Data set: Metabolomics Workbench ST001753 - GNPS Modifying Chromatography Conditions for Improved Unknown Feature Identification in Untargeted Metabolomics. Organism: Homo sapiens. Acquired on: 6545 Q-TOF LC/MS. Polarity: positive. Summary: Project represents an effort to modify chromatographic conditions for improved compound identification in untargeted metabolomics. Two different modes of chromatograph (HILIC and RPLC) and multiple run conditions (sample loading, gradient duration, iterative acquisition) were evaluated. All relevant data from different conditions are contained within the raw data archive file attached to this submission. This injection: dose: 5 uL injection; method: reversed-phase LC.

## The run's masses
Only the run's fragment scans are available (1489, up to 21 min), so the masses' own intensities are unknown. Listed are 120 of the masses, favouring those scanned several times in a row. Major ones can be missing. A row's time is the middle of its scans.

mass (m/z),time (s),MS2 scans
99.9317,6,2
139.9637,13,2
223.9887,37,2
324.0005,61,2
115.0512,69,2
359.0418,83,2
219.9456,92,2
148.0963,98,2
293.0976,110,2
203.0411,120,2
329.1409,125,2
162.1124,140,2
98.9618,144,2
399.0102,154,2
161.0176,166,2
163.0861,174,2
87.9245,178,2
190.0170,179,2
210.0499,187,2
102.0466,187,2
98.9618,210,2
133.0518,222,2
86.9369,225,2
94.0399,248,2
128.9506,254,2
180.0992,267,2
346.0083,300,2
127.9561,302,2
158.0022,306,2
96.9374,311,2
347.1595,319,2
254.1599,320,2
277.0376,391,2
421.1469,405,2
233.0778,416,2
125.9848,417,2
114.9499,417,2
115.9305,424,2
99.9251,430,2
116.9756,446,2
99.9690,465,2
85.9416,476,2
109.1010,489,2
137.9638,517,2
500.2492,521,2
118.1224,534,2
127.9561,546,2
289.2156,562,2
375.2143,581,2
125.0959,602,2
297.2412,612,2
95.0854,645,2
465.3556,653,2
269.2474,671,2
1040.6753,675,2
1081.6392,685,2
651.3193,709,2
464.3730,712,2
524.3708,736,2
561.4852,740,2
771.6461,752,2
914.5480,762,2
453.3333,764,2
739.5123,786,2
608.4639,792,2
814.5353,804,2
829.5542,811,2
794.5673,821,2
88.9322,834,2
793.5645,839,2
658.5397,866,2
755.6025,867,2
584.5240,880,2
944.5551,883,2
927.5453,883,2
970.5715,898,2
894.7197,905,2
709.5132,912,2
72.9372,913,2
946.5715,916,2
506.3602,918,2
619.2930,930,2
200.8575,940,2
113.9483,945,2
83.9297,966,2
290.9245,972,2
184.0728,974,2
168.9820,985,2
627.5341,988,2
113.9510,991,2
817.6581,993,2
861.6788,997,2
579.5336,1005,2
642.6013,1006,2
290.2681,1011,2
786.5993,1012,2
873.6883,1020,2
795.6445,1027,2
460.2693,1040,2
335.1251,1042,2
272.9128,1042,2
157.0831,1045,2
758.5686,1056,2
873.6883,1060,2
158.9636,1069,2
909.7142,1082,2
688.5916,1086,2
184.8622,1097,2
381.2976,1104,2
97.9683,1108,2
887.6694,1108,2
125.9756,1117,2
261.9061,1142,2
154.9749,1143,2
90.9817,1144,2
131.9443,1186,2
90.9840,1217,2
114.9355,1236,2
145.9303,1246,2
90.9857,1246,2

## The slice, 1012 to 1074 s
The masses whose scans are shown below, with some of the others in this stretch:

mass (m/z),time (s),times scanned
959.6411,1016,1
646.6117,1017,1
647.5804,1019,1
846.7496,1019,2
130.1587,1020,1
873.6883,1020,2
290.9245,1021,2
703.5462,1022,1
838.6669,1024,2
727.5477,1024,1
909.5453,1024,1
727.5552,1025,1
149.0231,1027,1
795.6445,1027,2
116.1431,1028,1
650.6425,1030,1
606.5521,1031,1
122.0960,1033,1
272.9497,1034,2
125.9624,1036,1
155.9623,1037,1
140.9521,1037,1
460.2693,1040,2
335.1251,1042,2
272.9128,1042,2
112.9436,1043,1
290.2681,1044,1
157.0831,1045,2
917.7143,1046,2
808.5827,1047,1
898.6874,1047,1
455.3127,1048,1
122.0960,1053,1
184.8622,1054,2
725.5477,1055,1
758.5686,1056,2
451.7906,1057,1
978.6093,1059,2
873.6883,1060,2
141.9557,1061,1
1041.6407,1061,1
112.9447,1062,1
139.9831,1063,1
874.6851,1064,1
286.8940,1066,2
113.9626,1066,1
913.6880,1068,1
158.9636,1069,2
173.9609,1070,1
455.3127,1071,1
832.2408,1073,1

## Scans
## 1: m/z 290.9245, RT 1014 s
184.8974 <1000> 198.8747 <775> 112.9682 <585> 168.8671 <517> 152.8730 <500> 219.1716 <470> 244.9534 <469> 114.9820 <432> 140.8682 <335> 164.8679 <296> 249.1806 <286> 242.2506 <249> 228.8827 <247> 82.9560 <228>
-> No annotation.

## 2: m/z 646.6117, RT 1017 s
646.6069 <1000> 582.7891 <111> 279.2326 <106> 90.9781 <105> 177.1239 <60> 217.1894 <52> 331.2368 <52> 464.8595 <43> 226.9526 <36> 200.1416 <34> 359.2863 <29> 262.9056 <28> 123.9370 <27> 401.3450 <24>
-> Ion formula C40H81NNaO3+; adduct and structure open. This ion alone may not settle the call.

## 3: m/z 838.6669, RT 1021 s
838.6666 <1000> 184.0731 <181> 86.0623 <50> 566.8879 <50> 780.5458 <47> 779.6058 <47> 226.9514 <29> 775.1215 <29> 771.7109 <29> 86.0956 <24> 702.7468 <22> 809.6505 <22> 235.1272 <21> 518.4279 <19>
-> Tentative composition C49H93NO7P+.

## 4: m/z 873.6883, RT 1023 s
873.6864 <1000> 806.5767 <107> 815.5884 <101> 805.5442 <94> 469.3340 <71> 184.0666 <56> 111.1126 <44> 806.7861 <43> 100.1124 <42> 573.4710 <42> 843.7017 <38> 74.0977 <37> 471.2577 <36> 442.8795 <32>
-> Tentative composition C50H95N2NaO6P+. This ion alone may not settle the call.

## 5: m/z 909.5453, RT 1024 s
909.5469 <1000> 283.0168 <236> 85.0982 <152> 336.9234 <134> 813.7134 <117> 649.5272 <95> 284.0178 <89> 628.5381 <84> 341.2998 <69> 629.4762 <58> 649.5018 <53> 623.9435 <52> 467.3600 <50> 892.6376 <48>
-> Likely the lipid PI 38:4 (C47H83O13P, [M+Na]+).

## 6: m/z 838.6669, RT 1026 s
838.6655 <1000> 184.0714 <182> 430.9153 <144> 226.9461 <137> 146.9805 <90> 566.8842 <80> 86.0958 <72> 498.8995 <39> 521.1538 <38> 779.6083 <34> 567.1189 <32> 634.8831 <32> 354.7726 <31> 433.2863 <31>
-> Tentative composition C49H93NO7P+.

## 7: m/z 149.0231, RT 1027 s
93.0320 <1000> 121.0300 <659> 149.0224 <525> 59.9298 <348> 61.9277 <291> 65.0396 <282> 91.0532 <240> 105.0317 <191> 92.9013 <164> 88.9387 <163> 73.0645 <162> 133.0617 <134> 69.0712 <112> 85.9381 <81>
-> Ion formula C8H5O3+; adduct and structure open.

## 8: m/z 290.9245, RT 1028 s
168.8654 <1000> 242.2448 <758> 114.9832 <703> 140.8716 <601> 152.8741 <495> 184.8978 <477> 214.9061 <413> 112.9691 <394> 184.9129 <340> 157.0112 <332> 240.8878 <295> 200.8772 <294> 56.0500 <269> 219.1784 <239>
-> Fragments with one fitting formula: 56.0500 C3H6N+.

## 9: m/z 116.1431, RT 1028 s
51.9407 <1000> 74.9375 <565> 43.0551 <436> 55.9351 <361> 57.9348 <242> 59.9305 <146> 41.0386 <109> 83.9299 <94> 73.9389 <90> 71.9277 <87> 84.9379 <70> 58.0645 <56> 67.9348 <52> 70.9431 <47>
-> Ion formula C7H18N+; adduct and structure open. Some main peaks are unassigned, so the spectrum may be mixed.

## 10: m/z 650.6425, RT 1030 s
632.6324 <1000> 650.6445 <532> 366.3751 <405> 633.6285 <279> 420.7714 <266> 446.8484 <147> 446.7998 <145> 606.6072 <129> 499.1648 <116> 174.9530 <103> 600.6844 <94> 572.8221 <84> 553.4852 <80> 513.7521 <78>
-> Neutral losses: H2O to 632.6324. Ion C42H84NO3+, likely [M+H]+ of C42H83NO3; structure open.

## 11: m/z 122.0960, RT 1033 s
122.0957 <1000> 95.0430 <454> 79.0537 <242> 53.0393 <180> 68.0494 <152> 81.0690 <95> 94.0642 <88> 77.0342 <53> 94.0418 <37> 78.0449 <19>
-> Neutral losses: C2H4 to 94.0642. Ion C8H12N+, likely [M+H]+ of C8H11N; structure open.
Possible structures for C8H11N [M+H]+ (probability): 2,4,6-Trimethylpyridine, Cc1cc(C)nc(C)c1, p=30%; 2,3,6-trimethylpyridine, Cc1ccc(C)c(C)n1, p=8%; none of these, p=62%

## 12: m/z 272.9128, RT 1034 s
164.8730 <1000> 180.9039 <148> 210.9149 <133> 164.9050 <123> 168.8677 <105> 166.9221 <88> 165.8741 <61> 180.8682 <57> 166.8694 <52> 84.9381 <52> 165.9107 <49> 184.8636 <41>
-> Reads as inorganic or metal-containing ion.

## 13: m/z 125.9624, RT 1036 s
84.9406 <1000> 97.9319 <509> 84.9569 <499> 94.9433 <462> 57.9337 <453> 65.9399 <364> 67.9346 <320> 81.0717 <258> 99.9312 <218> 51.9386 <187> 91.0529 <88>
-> Neutral losses: C2H4 to 97.9319, C2H4O2 to 65.9399.

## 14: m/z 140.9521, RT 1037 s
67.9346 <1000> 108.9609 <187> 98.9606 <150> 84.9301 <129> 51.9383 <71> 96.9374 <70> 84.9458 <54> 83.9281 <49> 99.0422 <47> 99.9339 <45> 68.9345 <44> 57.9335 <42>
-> Reads as inorganic or metal-containing ion.

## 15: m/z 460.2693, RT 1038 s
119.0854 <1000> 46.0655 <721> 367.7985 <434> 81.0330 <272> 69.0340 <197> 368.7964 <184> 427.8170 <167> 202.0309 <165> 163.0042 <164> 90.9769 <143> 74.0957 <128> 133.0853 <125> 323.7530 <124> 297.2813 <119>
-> Fragments with one fitting formula: 119.0854 C9H11+, 74.0957 C4H12N+, 69.0340 C4H5O+, 46.0655 C2H8N+.

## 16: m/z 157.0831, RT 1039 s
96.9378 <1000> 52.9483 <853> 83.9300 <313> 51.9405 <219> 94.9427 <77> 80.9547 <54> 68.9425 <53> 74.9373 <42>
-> Reads as inorganic or metal-containing ion.

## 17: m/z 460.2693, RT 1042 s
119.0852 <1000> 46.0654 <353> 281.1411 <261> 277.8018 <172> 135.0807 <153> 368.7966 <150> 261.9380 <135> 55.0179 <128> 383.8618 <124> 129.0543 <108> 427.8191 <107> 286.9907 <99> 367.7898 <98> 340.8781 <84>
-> Fragments with one fitting formula: 119.0852 C9H11+, 55.0179 C3H3O+, 46.0654 C2H8N+. Ranked ion formulas (unconfirmed): C26H38NO6+, score 0.12.

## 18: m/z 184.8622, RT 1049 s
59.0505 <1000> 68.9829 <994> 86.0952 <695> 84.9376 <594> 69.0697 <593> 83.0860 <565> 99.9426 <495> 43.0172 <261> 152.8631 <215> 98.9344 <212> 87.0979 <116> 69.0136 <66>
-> No annotation.

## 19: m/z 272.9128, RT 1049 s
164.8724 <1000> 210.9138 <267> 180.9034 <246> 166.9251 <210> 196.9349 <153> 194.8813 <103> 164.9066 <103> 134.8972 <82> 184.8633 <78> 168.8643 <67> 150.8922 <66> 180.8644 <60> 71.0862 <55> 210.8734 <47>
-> Reads as inorganic or metal-containing ion.

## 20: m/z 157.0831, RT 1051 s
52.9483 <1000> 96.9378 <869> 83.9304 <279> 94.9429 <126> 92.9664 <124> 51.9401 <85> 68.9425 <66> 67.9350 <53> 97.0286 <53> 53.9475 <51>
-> Reads as inorganic or metal-containing ion.

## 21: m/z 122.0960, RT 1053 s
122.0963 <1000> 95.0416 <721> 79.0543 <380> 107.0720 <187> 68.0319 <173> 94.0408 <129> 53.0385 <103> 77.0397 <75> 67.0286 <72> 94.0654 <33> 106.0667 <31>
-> Ion C8H12N+, likely [M+H]+ of C8H11N; structure open.

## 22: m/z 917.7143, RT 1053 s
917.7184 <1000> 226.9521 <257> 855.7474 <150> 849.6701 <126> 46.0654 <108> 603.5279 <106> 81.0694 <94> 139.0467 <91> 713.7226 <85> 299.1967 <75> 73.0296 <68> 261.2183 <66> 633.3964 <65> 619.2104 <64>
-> Fragments with one fitting formula: 81.0694 C6H9+, 46.0654 C2H8N+.

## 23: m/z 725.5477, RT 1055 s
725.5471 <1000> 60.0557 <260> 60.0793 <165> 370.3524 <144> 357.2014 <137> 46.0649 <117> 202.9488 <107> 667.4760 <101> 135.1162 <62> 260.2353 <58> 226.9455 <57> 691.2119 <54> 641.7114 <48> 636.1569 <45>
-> Fragments with one fitting formula: 135.1162 C10H15+, 46.0649 C2H8N+.

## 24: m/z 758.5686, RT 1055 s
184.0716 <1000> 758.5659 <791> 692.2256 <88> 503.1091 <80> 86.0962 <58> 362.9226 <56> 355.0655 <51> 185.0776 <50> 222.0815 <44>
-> PC 34:2, C42H80NO8P, [M+H]+; phosphatidylcholine by its class-specific fragments.

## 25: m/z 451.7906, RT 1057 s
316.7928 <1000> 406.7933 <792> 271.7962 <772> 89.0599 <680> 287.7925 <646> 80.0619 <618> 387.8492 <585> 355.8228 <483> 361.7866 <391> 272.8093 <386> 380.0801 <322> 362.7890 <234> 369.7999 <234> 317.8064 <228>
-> Fragments with one fitting formula: 89.0599 C4H9O2+. Often a marker: 89.0599 (polyethylene glycol unit); isomers are possible.

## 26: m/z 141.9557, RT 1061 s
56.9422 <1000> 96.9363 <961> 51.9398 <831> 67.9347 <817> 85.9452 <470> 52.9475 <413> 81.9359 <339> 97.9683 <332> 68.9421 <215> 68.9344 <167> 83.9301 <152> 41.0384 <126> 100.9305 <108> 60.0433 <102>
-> Reads as inorganic or metal-containing ion.

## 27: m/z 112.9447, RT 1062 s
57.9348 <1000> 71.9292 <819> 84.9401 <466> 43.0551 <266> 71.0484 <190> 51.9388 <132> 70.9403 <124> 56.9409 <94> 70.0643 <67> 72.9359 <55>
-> Reads as inorganic or metal-containing ion.

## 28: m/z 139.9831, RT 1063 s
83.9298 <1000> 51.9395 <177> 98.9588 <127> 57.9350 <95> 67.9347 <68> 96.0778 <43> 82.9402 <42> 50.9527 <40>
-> Reads as inorganic or metal-containing ion.

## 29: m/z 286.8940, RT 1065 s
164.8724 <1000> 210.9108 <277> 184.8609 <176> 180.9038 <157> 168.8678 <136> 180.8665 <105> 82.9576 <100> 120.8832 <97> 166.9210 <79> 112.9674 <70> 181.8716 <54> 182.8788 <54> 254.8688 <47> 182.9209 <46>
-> Reads as inorganic or metal-containing ion.

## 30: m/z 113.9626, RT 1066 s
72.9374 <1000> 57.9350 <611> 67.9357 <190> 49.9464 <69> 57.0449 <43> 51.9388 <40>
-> Reads as inorganic or metal-containing ion.

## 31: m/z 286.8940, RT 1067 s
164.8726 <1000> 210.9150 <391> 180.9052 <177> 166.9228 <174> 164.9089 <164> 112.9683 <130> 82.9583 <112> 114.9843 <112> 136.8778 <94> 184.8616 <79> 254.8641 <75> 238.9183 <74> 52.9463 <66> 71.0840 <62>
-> Reads as inorganic or metal-containing ion.

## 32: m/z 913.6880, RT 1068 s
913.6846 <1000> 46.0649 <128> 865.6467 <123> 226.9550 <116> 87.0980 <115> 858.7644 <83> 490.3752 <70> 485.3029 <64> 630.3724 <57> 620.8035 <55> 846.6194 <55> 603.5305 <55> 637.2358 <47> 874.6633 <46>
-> Fragments with one fitting formula: 46.0649 C2H8N+.

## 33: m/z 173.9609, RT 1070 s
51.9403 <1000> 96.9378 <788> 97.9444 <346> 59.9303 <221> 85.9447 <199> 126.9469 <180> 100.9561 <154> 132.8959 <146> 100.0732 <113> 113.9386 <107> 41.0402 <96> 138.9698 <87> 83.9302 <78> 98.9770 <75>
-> Reads as inorganic or metal-containing ion.

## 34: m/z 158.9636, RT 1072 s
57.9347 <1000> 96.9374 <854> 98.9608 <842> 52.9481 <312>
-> Reads as salt cluster ion.

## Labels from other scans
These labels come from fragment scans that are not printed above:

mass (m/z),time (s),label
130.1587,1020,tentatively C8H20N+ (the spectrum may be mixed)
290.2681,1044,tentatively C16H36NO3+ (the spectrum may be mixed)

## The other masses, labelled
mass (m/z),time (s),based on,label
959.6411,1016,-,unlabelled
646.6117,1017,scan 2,probably C40H81NNaO3+
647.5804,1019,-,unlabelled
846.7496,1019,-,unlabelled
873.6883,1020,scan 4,tentatively C50H95N2NaO6P+
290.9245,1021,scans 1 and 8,unlabelled
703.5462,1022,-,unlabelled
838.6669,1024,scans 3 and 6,tentatively C49H93NO7P+
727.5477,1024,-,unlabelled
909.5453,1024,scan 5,"likely PI 38:4, C47H83O13P [M+Na]+"
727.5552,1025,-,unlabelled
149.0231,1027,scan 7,probably C8H5O3+
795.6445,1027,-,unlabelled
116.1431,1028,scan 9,probably C7H18N+ (the spectrum may be mixed)
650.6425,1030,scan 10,probably C42H83NO3 [M+H]+
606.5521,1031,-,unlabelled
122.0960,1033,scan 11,probably C8H11N [M+H]+
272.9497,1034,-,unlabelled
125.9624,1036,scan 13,unlabelled
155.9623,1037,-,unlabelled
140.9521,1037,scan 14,probably an inorganic or metal-containing ion
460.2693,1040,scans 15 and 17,unlabelled
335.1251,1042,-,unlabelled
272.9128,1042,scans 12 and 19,probably an inorganic or metal-containing ion
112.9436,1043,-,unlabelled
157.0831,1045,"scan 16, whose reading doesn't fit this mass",unlabelled
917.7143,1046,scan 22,unlabelled
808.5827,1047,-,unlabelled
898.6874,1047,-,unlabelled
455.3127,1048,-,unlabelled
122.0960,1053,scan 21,probably C8H11N [M+H]+
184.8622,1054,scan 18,unlabelled
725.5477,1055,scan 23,unlabelled
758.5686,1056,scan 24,"PC 34:2, C42H80NO8P [M+H]+"
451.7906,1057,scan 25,unlabelled
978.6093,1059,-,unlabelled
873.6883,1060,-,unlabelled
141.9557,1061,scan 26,probably an inorganic or metal-containing ion
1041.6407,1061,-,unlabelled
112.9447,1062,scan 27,probably an inorganic or metal-containing ion
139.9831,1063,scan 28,probably an inorganic or metal-containing ion
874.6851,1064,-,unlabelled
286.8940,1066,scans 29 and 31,probably an inorganic or metal-containing ion
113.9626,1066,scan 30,probably an inorganic or metal-containing ion
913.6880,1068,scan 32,unlabelled
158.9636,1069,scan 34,probably a salt cluster ion
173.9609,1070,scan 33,probably an inorganic or metal-containing ion
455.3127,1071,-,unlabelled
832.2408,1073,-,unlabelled